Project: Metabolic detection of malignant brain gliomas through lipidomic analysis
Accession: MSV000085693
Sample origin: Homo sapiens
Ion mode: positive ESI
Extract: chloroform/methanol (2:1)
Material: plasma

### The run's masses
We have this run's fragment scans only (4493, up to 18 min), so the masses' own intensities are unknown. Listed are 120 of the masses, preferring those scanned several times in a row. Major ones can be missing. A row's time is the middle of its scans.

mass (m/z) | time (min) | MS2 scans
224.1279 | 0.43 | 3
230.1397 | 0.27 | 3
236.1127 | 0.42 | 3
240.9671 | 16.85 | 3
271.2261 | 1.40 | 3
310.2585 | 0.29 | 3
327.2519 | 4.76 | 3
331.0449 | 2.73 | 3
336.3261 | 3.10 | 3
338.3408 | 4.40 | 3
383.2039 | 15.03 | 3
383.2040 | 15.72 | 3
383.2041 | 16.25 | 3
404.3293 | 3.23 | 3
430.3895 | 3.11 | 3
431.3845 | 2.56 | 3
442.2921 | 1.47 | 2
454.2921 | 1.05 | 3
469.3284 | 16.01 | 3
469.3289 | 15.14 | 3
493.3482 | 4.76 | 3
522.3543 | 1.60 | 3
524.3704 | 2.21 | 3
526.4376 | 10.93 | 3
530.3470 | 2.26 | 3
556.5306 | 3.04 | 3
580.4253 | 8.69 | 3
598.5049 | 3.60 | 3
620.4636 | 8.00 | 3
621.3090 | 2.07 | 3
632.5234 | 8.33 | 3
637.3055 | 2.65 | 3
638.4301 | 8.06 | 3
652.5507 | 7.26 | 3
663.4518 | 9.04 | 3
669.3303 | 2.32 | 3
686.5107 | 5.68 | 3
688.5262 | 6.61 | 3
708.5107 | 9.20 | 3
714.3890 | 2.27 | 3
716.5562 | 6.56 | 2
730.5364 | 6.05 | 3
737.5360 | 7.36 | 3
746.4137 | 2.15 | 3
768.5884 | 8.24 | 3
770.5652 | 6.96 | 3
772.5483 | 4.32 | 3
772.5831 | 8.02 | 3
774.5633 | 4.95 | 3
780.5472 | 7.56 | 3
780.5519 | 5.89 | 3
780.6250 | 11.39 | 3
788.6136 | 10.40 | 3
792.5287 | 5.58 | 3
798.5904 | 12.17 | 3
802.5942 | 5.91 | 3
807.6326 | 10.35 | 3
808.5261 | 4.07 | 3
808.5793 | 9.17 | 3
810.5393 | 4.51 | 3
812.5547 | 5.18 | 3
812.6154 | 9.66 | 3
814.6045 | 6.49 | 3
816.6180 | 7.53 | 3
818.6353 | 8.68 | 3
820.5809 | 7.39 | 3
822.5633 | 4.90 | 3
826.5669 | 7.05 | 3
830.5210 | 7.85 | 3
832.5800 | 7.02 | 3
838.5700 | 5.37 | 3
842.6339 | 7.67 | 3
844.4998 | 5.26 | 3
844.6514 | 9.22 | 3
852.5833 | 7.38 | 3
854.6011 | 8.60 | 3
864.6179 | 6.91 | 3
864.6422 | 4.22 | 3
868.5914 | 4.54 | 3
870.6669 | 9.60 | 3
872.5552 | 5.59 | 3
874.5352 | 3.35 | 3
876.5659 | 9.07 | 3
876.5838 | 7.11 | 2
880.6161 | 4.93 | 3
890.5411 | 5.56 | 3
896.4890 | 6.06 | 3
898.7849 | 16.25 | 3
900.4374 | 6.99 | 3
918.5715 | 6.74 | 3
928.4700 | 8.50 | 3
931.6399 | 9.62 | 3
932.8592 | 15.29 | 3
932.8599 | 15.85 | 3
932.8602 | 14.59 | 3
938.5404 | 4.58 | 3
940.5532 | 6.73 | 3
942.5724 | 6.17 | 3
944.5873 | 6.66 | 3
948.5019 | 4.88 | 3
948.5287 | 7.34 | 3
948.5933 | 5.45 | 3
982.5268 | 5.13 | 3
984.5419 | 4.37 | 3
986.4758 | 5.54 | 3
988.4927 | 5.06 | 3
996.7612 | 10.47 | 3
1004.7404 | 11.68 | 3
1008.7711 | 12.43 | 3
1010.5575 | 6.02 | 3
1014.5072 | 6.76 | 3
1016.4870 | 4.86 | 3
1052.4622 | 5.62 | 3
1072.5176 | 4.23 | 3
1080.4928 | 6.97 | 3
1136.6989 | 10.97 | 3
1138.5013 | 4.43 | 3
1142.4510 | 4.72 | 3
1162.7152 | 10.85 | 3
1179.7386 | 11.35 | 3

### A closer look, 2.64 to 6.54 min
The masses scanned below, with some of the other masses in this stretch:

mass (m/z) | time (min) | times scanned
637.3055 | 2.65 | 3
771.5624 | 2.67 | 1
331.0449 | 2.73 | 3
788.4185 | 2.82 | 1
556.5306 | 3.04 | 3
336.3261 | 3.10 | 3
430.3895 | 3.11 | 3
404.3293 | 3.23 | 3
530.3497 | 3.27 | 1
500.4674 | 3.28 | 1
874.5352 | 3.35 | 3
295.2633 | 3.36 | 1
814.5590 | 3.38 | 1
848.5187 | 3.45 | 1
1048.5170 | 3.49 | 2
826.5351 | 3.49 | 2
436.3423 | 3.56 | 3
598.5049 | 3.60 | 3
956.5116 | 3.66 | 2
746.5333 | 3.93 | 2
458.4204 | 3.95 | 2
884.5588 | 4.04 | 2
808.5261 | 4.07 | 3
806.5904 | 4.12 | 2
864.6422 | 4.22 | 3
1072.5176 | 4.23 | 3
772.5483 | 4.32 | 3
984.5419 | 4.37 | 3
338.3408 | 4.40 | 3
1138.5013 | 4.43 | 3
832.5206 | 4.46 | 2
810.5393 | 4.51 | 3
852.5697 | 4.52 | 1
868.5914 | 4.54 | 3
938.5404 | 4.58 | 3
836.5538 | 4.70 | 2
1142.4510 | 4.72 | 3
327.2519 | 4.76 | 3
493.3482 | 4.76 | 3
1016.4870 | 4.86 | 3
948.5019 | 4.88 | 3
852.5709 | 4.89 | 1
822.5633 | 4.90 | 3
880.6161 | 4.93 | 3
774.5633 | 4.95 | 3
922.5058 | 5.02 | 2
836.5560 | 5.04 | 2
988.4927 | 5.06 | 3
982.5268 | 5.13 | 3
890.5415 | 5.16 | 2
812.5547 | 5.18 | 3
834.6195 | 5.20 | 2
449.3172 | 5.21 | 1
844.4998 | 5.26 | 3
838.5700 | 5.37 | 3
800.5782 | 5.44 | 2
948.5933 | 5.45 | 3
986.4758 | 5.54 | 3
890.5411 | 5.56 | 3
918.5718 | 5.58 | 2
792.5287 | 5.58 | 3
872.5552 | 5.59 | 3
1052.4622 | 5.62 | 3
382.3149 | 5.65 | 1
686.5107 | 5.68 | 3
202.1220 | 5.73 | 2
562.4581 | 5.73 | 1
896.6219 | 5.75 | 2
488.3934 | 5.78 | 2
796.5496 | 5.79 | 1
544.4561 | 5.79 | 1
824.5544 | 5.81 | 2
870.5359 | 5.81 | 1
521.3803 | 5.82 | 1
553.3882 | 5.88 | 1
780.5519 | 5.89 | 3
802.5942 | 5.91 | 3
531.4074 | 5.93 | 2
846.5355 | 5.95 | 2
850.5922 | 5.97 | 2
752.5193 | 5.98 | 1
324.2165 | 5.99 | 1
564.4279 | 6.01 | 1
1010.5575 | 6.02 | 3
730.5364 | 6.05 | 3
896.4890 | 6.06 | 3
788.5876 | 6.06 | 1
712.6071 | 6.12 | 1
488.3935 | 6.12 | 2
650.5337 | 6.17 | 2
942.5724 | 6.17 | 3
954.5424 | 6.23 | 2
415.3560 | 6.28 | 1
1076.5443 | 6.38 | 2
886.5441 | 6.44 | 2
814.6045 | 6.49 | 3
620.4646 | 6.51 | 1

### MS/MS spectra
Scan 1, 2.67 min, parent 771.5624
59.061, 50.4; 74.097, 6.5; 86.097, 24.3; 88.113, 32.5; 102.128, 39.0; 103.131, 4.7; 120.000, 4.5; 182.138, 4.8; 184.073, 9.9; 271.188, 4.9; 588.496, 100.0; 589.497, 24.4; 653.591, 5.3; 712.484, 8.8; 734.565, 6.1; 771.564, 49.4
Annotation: Fragments with one fitting formula: 102.128 C6H16N+, 88.113 C5H14N+, 86.097 C5H12N+, 74.097 C4H12N+, 59.061 C2H7N2+.

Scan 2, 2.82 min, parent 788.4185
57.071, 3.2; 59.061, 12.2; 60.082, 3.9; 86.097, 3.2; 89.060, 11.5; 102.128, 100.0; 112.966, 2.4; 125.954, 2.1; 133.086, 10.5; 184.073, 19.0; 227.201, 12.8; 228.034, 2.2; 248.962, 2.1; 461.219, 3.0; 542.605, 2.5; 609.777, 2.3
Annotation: Fragments with one fitting formula: 102.128 C6H16N+, 89.060 C4H9O2+, 59.061 C2H7N2+.

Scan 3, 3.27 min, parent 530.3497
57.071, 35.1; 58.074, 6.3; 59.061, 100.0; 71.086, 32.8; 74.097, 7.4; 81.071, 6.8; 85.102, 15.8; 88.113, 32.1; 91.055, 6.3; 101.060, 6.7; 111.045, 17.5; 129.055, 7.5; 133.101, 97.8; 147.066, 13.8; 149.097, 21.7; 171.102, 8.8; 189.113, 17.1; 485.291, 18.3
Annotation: Fragments with one fitting formula: 149.097 C10H13O+, 133.101 C10H13+, 129.055 C6H9O3+, 111.045 C6H7O2+, 101.060 C5H9O2+, 91.055 C7H7+, 88.113 C5H14N+, 85.102 C6H13+, 81.071 C6H9+, 74.097 C4H12N+, 71.086 C5H11+, 59.061 C2H7N2+, 57.071 C4H9+.

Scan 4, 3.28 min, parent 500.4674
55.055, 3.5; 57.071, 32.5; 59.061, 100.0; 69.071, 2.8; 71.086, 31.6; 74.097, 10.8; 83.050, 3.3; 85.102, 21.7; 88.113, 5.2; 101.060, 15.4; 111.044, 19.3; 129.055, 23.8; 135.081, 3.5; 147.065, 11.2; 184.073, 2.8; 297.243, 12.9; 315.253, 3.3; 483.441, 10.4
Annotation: C30H62NO4+; most likely C30H58O4 as [M+NH4]+. No structure assigned. Likely class: Fatty Acyls.
Possible structures for C30H58O4 [M+NH4]+ (probability):
bis(10-methylundecyl) hexanedioate, CC(C)CCCCCCCCCOC(=O)CCCCC(=O)OCCCCCCCCCC(C)C (26%)
didodecyl hexanedioate, CCCCCCCCCCCCOC(=O)CCCCC(=O)OCCCCCCCCCCCC (10%)
bis(2-butyloctyl) hexanedioate, CCCCCCC(CCCC)COC(=O)CCCCC(=O)OCC(CCCC)CCCCCC (4%)
bis(2-ethyldecyl) hexanedioate, CCCCCCCCC(CC)COC(=O)CCCCC(=O)OCC(CC)CCCCCCCC (3%)
something else (57%)
Annotated peaks:
57.071: C4H9+
71.086: C5H11+
85.102: C6H13+
101.060: C5H9O2+
111.044: C6H7O2+
129.055: C6H9O3+
147.065: C6H11O4+
483.441: C30H59O4+ (loss of NH3)

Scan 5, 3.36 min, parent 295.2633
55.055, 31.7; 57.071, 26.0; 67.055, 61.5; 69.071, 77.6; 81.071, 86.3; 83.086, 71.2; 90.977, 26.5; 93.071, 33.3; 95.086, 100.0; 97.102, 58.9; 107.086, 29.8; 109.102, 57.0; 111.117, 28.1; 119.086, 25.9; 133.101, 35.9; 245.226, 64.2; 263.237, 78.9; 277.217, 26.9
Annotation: The ion is C19H35O2+. Likely class: Fatty Acyls.
Annotated peaks:
55.055: C4H7+
57.071: C4H9+
67.055: C5H7+
69.071: C5H9+
81.071: C6H9+
83.086: C6H11+
93.071: C7H9+
95.086: C7H11+
97.102: C7H13+
107.086: C8H11+
109.102: C8H13+
111.117: C8H15+
119.086: C9H11+
133.101: C10H13+
245.226: C18H29+
263.237: C18H31O+ (loss of CH4O)

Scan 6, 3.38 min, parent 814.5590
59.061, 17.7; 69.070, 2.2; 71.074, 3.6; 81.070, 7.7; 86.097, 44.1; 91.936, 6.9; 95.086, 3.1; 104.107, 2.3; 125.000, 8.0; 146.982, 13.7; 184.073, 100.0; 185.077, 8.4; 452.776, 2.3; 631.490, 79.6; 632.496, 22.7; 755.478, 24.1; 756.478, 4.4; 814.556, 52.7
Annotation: The ion is C42H82NNaO10P+. Likely class: Glycerophospholipids.
Annotated peaks:
81.070: C6H9+
86.097: C5H12N+
146.982: C2H5NaO4P+
814.556: precursor

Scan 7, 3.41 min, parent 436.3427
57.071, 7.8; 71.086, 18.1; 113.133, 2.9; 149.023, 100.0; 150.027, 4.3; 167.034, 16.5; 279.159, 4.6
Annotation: C26H46NO4+; most likely C26H42O4 as [M+NH4]+. No structure assigned. Likely class: Benzene and substituted derivatives.
Possible structures for C26H42O4 [M+NH4]+ (probability):
Dinonyl phthalate, CCCCCCCCCOC(=O)c1ccccc1C(=O)OCCCCCCCCC (11%)
Octyl decyl phthalate, CCCCCCCCCCOC(=O)c1ccccc1C(=O)OCCCCCCCC (5%)
1-O-heptyl 2-O-undecyl benzene-1,2-dicarboxylate, CCCCCCCCCCCOC(=O)c1ccccc1C(=O)OCCCCCCC (4%)
bis(2-ethylheptyl) benzene-1,2-dicarboxylate, CCCCCC(CC)COC(=O)c1ccccc1C(=O)OCC(CC)CCCCC (3%)
something else (77%)
Annotated peaks:
57.071: C4H9+
71.086: C5H11+
149.023: C8H5O3+
167.034: C8H7O4+
279.159: C16H23O4+

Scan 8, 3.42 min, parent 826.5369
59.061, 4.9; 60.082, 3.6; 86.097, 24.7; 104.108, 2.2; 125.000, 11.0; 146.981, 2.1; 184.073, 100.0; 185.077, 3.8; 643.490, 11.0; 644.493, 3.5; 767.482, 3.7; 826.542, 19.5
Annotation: Lipid PC 40:10 (C48H76NO8P, [M+H]+); chains and positions are not fixed.
Annotated peaks:
86.097: C5H12N+
125.000: C2H6O4P+
184.073: C5H15NO4P+
826.542: precursor

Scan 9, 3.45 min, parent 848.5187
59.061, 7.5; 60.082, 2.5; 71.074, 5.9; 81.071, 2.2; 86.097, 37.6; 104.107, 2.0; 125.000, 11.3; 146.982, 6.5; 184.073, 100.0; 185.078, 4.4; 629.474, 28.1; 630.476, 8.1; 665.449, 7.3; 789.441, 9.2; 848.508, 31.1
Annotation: Appears at about the same time as scan 8, and together they fit one molecule, C48H76NO8P, as [M+H]+ there and [M+Na]+ here. The ion is then C48H76NNaO8P+.
Annotated peaks:
86.097: C5H12N+
146.982: C2H5NaO4P+

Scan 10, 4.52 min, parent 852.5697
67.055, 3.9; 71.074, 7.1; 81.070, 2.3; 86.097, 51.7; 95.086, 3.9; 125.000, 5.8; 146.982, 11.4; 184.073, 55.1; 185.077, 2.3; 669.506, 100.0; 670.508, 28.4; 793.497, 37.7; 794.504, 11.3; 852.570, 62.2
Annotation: C45H84NNaO10P+; most likely C45H84NO10P as [M+Na]+. No structure assigned. Likely class: Glycerophospholipids.
Annotated peaks:
86.097: C5H12N+
146.982: C2H5NaO4P+
793.497: C42H75NaO10P+ (loss of C3H9N)
852.570: precursor

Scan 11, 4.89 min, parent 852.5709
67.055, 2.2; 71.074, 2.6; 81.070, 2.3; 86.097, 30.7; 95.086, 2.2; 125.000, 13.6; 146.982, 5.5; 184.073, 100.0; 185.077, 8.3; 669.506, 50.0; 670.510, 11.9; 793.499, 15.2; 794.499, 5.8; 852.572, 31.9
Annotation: The ion is C45H84NNaO10P+. Likely class: Glycerophospholipids.
Annotated peaks:
86.097: C5H12N+
146.982: C2H5NaO4P+
793.499: C42H75NaO10P+ (loss of C3H9N)
794.499: C41H74NNaO10P+ (loss of C4H10)
852.572: precursor

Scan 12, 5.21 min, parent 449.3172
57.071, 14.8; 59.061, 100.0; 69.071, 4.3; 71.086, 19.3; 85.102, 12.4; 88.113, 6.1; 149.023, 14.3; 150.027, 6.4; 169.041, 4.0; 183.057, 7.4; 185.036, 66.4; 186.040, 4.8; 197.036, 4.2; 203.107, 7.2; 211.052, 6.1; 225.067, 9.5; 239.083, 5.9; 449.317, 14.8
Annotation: Best ion formula, uncertain: C28H46ClO2+.

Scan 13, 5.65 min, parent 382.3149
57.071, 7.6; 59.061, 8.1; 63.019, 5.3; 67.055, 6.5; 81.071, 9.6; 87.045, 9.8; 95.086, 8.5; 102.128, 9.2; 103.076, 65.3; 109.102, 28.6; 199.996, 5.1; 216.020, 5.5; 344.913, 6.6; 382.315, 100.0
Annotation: Fragments with one fitting formula: 109.102 C8H13+, 103.076 C5H11O2+, 102.128 C6H16N+, 95.086 C7H11+, 87.045 C4H7O2+, 81.071 C6H9+, 67.055 C5H7+, 59.061 C2H7N2+, 57.071 C4H9+.

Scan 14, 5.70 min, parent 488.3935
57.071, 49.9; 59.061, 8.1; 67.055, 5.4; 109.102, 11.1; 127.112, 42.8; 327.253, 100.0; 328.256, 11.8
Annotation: Best ion formula, uncertain: C27H54NO6+.
Annotated peaks:
57.071: C4H9+
67.055: C5H7+
109.102: C8H13+
127.112: C8H15O+
327.253: C19H35O4+

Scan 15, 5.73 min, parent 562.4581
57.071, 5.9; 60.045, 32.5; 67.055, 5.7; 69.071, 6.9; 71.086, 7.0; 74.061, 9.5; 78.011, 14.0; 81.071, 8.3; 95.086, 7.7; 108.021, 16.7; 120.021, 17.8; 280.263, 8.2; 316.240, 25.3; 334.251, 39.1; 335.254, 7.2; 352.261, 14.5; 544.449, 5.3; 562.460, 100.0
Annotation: Precursor loses H2O to 544.449. Formula candidates: C31H65NO5P+ 0.52; C33H60N3O4+ 0.11. The first would be C31H64NO5P as [M+H]+. Assuming C31H65NO5P+: fragments: 544.449 C31H63NO4P+, 352.261 C17H39NO4P+, 334.251 C17H37NO3P+, 280.263 C18H34NO+, 95.086 C7H11+, 81.071 C6H9+, 74.061 C3H8NO+, 71.086 C5H11+, 69.071 C5H9+, 67.055 C5H7+, 60.045 C2H6NO+, 57.071 C4H9+.

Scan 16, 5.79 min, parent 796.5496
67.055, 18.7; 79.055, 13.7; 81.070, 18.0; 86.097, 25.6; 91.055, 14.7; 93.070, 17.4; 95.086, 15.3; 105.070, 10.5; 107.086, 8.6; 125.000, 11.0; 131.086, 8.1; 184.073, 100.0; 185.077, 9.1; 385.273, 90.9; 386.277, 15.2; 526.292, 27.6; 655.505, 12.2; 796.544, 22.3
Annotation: C44H79NO9P+; most likely C44H78NO9P as [M+H]+. No structure assigned. Likely class: Glycerophospholipids. A better scan would help confirm this.
Annotated peaks:
67.055: C5H7+
79.055: C6H7+
81.070: C6H9+
86.097: C5H12N+
91.055: C7H7+
93.070: C7H9+
95.086: C7H11+
105.070: C8H9+
107.086: C8H11+
125.000: C2H6O4P+
131.086: C10H11+
184.073: C5H15NO4P+
526.292: C27H45NO7P+
655.505: C38H72O6P+
796.544: precursor

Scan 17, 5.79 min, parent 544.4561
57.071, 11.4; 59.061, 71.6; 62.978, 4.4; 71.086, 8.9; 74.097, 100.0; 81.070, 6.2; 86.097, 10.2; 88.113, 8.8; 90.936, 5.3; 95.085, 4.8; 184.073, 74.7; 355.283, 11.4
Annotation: Fragments with one fitting formula: 88.113 C5H14N+, 86.097 C5H12N+, 81.070 C6H9+, 74.097 C4H12N+, 71.086 C5H11+, 59.061 C2H7N2+, 57.071 C4H9+.

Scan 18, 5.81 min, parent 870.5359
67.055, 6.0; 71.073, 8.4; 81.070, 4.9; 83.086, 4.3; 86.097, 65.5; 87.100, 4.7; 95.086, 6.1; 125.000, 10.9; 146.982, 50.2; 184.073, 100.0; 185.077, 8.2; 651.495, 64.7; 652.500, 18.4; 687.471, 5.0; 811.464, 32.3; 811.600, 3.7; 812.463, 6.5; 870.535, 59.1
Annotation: Precursor loses C3H9N to 811.464. Fragments with one fitting formula: 95.086 C7H11+, 86.097 C5H12N+, 67.055 C5H7+.

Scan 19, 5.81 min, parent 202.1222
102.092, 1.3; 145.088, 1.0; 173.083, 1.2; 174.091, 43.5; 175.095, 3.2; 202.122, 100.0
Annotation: [M+H]+ of C13H15NO; best candidate, uncertain: 6-ethoxy-2,4-dimethylquinoline, CCOc1ccc2nc(C)cc(C)c2c1.
Possible structures for C13H15NO [M+H]+ (probability):
6-ethoxy-2,4-dimethylquinoline, CCOc1ccc2nc(C)cc(C)c2c1 (67%)
something else (33%)
Annotated peaks:
174.091: C11H12NO+ (loss of C2H4)
202.122: precursor

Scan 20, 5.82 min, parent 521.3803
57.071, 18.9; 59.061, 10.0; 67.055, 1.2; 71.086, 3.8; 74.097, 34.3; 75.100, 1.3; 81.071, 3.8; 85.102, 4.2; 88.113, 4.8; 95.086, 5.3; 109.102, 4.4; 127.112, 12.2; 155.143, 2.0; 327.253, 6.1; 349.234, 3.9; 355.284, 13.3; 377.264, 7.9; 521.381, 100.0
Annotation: The ion is C29H54NaO6+.
Annotated peaks:
57.071: C4H9+
71.086: C5H11+
81.071: C6H9+
85.102: C6H13+
95.086: C7H11+
109.102: C8H13+
127.112: C8H15O+
155.143: C10H19O+
349.234: C19H34NaO4+
521.381: precursor

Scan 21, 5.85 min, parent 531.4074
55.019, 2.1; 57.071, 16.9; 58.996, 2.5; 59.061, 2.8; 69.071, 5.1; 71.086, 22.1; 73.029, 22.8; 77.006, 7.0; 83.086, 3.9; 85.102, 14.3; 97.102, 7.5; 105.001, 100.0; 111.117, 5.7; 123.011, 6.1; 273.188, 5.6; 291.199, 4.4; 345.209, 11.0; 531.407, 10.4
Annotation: Level 3: C30H58O5S | [M+H]+ | CCCCCCCCCCCCOC(=O)CCSCCC(=O)OCCCCCCC(O)CCCCC or isomer The spectrum does not place double bonds or branches. Class: Carboxylic acids and derivatives.
Annotated peaks:
71.086: C5H11+
73.029: C3H5O2+
77.006: C2H5OS+
83.086: C6H11+
85.102: C6H13+
97.102: C7H13+
105.001: C3H5O2S+
111.117: C8H15+
123.011: C3H7O3S+
273.188: C15H29O2S+
291.199: C15H31O3S+
345.209: C18H33O4S+
531.407: precursor

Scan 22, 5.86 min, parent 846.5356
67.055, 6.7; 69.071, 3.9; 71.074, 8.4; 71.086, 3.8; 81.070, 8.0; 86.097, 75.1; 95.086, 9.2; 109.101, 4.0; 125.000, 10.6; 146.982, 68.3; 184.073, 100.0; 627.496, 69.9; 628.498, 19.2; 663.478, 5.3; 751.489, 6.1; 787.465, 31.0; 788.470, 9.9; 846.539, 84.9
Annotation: Precursor loses C3H9N to 787.465. Fragments with one fitting formula: 95.086 C7H11+, 86.097 C5H12N+, 81.070 C6H9+, 67.055 C5H7+.

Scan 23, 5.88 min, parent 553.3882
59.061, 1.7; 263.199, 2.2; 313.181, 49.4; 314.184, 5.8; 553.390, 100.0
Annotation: Appears at about the same time as scan 21, and the two masses fit one molecule, C30H58O5S, as [M+H]+ there and [M+Na]+ here. That would make the ion C30H58NaO5S+.
Possible structures for C30H58O5S [M+Na]+ (probability):
Didodecyl 3,3'-sulphinylbispropionate, CCCCCCCCCCCCOC(=O)CC[S+]([O-])CCC(=O)OCCCCCCCCCCCC (37%)
something else (63%)
Annotated peaks:
263.199: C15H28NaO2+
313.181: C15H30NaO3S+
553.390: precursor

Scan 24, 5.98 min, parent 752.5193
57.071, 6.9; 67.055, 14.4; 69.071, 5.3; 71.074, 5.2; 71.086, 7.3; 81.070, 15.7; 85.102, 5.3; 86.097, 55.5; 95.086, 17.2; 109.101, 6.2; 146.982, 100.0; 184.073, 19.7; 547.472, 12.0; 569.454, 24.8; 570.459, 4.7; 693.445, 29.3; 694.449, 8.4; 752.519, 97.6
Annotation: A weak lead: PC 32:2, C40H76NO8P, [M+Na]+.
Annotated peaks:
57.071: C4H9+
67.055: C5H7+
69.071: C5H9+
71.086: C5H11+
81.070: C6H9+
85.102: C6H13+
86.097: C5H12N+
95.086: C7H11+
109.101: C8H13+
146.982: C2H5NaO4P+
693.445: C37H67NaO8P+ (loss of C3H9N)
752.519: precursor

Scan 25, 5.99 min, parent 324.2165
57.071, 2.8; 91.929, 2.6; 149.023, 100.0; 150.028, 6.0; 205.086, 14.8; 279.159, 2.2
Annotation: [M+NH4]+ of C18H26O4; a weak lead is 2-O-(3-methylbutyl) 1-O-pentyl benzene-1,2-dicarboxylate, CCCCCOC(=O)c1ccccc1C(=O)OCCC(C)C or something close to it. Likely class: Benzene and substituted derivatives.
Annotated peaks:
149.023: C8H5O3+

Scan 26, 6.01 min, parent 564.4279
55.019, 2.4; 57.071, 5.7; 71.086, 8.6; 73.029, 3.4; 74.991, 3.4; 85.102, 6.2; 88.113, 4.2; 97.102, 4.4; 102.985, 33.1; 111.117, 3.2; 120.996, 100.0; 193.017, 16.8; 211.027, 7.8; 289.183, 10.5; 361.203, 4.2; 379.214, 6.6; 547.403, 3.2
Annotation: The ion is C30H62NO6S+. Likely class: Carboxylic acids and derivatives.
Annotated peaks:
57.071: C4H9+
71.086: C5H11+
85.102: C6H13+
97.102: C7H13+
102.985: C3H3O2S+
120.996: C3H5O3S+
193.017: C6H9O5S+
289.183: C15H29O3S+
379.214: C18H35O6S+

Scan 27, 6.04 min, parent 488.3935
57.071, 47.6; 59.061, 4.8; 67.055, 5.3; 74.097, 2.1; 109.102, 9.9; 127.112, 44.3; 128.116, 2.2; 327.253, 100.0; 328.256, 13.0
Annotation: Best ion formula, uncertain: C27H54NO6+.
Annotated peaks:
57.071: C4H9+
67.055: C5H7+
109.102: C8H13+
127.112: C8H15O+
327.253: C19H35O4+

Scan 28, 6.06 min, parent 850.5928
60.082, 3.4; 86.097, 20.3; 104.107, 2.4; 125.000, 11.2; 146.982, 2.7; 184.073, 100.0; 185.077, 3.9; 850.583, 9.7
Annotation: A weak lead: PC 40:6;O, C48H84NO9P, [M+H]+.
Annotated peaks:
86.097: C5H12N+
125.000: C2H6O4P+
184.073: C5H15NO4P+

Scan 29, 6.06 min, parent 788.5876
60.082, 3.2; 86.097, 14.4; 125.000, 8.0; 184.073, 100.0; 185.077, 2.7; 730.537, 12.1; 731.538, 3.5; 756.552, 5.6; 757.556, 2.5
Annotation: Best ion formula, uncertain: C42H83N3O8P+.
Annotated peaks:
86.097: C5H12N+
125.000: C2H6O4P+
184.073: C5H15NO4P+
730.537: C40H77NO8P+ (loss of C2H6N2)

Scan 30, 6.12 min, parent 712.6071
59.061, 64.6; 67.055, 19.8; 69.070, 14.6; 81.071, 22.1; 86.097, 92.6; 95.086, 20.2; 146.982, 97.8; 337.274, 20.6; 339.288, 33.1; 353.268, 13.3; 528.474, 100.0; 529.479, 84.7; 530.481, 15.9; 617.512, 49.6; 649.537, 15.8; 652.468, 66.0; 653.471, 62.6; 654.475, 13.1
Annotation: Fragments with one fitting formula: 95.086 C7H11+, 86.097 C5H12N+, 81.071 C6H9+, 69.070 C5H9+, 67.055 C5H7+, 59.061 C2H7N2+.

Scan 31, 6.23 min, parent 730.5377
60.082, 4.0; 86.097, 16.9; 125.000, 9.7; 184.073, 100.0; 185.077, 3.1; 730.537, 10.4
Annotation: This mass peaks at the same time as that of scan 24, and together they fit one molecule, C40H76NO8P, as [M+Na]+ there and [M+H]+ here. Lipid: PC 32:2 (C40H76NO8P, [M+H]+). Only the total of carbons and double bonds is known.
Annotated peaks:
60.082: C3H10N+
86.097: C5H12N+
125.000: C2H6O4P+
184.073: C5H15NO4P+
730.537: precursor

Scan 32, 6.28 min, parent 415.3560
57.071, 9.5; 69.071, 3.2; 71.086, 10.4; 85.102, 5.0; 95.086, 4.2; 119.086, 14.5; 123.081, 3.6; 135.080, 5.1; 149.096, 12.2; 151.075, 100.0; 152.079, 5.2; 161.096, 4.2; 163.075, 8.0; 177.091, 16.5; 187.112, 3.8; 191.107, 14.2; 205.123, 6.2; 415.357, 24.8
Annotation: The ion is C28H47O2+.
Annotated peaks:
57.071: C4H9+
71.086: C5H11+
85.102: C6H13+
95.086: C7H11+
119.086: C9H11+
135.080: C9H11O+
149.096: C10H13O+
151.075: C9H11O2+
161.096: C11H13O+
163.075: C10H11O2+
177.091: C11H13O2+
191.107: C12H15O2+
205.123: C13H17O2+
415.357: precursor

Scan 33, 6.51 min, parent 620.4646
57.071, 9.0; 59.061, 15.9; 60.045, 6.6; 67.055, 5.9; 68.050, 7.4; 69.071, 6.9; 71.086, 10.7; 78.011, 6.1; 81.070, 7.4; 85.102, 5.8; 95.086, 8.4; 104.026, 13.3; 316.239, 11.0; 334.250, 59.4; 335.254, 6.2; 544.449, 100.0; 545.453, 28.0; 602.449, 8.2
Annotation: Fragments with one fitting formula: 95.086 C7H11+, 85.102 C6H13+, 81.070 C6H9+, 71.086 C5H11+, 69.071 C5H9+, 68.050 C4H6N+, 67.055 C5H7+, 60.045 C2H6NO+, 59.061 C2H7N2+, 57.071 C4H9+.

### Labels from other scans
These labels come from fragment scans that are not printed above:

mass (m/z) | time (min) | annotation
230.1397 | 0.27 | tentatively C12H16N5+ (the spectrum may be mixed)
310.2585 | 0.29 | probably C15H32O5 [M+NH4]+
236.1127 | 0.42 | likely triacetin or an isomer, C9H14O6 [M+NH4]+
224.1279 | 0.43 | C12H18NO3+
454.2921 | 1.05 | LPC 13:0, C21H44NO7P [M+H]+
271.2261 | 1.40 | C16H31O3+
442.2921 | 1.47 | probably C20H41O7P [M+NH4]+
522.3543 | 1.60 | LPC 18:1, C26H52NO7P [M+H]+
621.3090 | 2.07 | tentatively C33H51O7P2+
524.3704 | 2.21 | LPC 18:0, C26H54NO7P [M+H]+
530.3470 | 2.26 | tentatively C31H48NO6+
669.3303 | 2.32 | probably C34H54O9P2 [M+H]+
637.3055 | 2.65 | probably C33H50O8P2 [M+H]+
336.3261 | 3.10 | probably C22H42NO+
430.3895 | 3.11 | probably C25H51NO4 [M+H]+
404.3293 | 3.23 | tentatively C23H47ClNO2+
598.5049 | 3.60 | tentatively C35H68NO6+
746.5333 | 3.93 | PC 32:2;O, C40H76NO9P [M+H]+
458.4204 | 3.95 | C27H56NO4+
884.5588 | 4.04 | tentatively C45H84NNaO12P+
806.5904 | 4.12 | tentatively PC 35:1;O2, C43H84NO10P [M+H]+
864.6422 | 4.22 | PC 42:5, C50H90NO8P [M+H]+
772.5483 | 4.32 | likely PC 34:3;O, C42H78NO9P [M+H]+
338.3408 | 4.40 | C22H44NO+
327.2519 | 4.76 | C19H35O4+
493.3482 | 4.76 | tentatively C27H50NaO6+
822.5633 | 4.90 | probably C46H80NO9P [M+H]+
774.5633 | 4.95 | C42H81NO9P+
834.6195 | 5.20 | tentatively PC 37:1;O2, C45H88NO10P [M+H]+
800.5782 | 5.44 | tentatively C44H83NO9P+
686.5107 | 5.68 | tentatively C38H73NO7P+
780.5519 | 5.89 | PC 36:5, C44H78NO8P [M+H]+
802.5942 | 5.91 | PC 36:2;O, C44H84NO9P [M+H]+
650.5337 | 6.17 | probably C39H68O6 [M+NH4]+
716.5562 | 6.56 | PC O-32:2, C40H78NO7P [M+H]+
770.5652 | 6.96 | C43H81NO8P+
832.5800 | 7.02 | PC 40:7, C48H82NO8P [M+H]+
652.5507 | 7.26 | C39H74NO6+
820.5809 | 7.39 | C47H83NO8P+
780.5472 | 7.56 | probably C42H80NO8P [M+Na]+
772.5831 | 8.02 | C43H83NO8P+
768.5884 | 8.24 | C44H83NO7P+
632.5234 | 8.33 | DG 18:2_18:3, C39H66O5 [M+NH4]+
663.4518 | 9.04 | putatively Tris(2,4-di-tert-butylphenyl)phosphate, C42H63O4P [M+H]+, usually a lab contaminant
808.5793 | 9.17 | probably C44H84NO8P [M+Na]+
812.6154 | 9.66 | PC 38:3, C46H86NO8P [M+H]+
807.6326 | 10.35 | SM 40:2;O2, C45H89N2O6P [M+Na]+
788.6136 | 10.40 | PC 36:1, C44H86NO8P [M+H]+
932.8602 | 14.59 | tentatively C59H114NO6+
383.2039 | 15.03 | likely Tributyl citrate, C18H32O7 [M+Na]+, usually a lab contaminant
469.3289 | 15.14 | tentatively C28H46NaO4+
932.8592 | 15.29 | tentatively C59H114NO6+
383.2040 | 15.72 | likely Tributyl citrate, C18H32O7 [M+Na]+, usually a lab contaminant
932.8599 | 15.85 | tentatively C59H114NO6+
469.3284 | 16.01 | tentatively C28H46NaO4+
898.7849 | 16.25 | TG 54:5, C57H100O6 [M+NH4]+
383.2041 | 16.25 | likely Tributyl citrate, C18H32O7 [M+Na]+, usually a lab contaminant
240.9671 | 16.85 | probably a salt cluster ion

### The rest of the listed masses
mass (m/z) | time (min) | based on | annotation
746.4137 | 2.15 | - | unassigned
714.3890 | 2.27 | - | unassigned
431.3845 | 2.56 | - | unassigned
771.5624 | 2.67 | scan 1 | unassigned
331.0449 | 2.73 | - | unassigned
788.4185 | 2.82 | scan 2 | unassigned
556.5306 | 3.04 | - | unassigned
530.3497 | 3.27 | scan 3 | unassigned
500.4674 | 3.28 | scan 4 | probably C30H58O4 [M+NH4]+
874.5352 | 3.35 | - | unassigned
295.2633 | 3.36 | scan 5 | C19H35O2+
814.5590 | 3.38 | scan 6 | C42H82NNaO10P+
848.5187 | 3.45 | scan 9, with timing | probably [M+Na]+ of the molecule that gives 826.5351 (PC 40:10)
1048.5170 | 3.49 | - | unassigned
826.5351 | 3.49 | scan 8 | PC 40:10, C48H76NO8P [M+H]+
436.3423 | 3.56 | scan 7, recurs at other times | probably C26H42O4 [M+NH4]+ (perhaps background, or a peak's tail)
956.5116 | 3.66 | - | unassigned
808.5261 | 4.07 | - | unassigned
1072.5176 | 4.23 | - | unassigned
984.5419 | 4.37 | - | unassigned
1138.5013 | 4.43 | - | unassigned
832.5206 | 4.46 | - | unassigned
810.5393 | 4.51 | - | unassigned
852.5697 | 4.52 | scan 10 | probably C45H84NO10P [M+Na]+
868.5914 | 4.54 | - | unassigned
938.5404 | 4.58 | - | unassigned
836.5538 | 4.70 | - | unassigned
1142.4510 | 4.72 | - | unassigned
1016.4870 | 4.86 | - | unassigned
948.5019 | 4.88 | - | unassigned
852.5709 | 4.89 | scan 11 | C45H84NNaO10P+
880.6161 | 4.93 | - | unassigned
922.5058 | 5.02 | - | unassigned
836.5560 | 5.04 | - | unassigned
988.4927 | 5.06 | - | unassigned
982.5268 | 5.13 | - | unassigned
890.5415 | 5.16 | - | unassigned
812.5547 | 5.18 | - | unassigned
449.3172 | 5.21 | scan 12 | tentatively C28H46ClO2+
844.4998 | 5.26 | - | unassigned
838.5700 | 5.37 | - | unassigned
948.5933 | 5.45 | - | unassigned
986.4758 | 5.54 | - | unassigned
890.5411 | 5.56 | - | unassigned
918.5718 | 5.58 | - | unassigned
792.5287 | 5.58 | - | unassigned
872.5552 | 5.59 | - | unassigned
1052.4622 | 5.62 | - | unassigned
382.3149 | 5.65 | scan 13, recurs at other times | unassigned (perhaps background, or a peak's tail)
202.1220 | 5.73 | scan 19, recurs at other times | tentatively 6-ethoxy-2,4-dimethylquinoline, C13H15NO [M+H]+ (perhaps background, or a peak's tail)
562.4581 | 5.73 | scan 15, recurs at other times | unassigned (perhaps background, or a peak's tail)
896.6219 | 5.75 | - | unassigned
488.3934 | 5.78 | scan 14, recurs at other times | tentatively C27H54NO6+ (perhaps background, or a peak's tail)
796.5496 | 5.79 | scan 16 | probably C44H78NO9P [M+H]+
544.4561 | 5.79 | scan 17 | unassigned
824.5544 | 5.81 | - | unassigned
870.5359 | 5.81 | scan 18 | unassigned
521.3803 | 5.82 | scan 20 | C29H54NaO6+
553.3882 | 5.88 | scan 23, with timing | probably [M+Na]+ of the molecule that gives 531.4074 (tentatively CCCCCCCCCCCCOC(=O)CCSCCC(=O)OCCCCCCC(O)CCCCC or an isomer), usually a lab contaminant
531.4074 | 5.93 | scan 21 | tentatively CCCCCCCCCCCCOC(=O)CCSCCC(=O)OCCCCCCC(O)CCCCC or an isomer, C30H58O5S [M+H]+, usually a lab contaminant
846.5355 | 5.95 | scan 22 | unassigned
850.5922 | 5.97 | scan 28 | tentatively PC 40:6;O, C48H84NO9P [M+H]+
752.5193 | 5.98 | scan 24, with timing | probably [M+Na]+ of the molecule that gives 730.5364 (PC 32:2)
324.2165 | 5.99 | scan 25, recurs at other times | tentatively 2-O-(3-methylbutyl) 1-O-pentyl benzene-1,2-dicarboxylate or an isomer, C18H26O4 [M+NH4]+, usually a lab contaminant (perhaps background, or a peak's tail)
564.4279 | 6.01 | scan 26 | C30H62NO6S+
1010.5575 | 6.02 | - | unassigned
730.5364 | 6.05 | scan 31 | PC 32:2, C40H76NO8P [M+H]+
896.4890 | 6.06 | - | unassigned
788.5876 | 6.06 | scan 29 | tentatively C42H83N3O8P+
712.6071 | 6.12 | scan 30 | unassigned
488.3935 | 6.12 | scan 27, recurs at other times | tentatively C27H54NO6+ (perhaps background, or a peak's tail)
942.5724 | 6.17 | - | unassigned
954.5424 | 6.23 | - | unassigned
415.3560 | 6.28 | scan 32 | C28H47O2+
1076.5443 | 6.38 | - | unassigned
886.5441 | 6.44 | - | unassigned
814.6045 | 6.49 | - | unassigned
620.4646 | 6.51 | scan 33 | unassigned
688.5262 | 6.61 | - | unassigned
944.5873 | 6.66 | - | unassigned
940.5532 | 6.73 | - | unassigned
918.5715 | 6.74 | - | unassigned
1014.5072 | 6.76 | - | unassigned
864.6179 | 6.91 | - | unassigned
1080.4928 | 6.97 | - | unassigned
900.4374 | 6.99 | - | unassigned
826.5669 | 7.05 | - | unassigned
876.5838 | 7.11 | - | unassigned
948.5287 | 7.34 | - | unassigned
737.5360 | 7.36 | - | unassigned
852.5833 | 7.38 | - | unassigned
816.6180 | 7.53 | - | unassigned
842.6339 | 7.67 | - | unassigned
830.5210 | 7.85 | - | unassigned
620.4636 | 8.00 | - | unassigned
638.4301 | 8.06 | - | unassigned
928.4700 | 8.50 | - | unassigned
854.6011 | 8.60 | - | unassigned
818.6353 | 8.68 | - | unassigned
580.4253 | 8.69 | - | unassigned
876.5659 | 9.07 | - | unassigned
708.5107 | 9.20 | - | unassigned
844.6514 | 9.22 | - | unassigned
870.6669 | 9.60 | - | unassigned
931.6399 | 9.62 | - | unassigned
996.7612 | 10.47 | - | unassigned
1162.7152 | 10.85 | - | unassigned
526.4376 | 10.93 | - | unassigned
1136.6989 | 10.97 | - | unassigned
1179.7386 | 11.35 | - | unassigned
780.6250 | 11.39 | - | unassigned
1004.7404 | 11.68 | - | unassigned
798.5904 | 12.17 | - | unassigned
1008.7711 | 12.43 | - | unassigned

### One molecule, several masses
- At 3.49 min, 2 masses probably come from one molecule, PC 40:10 (C48H76NO8P): 826.5351 [M+H]+ and 848.5187 [M+Na]+.
- At 5.93 min, 2 masses probably come from one molecule, tentatively CCCCCCCCCCCCOC(=O)CCSCCC(=O)OCCCCCCC(O)CCCCC or an isomer (C30H58O5S), usually a lab contaminant: 531.4074 [M+H]+ and 553.3882 [M+Na]+.
- At 6.05 min, 2 masses probably come from one molecule, PC 32:2 (C40H76NO8P): 730.5364 [M+H]+ and 752.5193 [M+Na]+.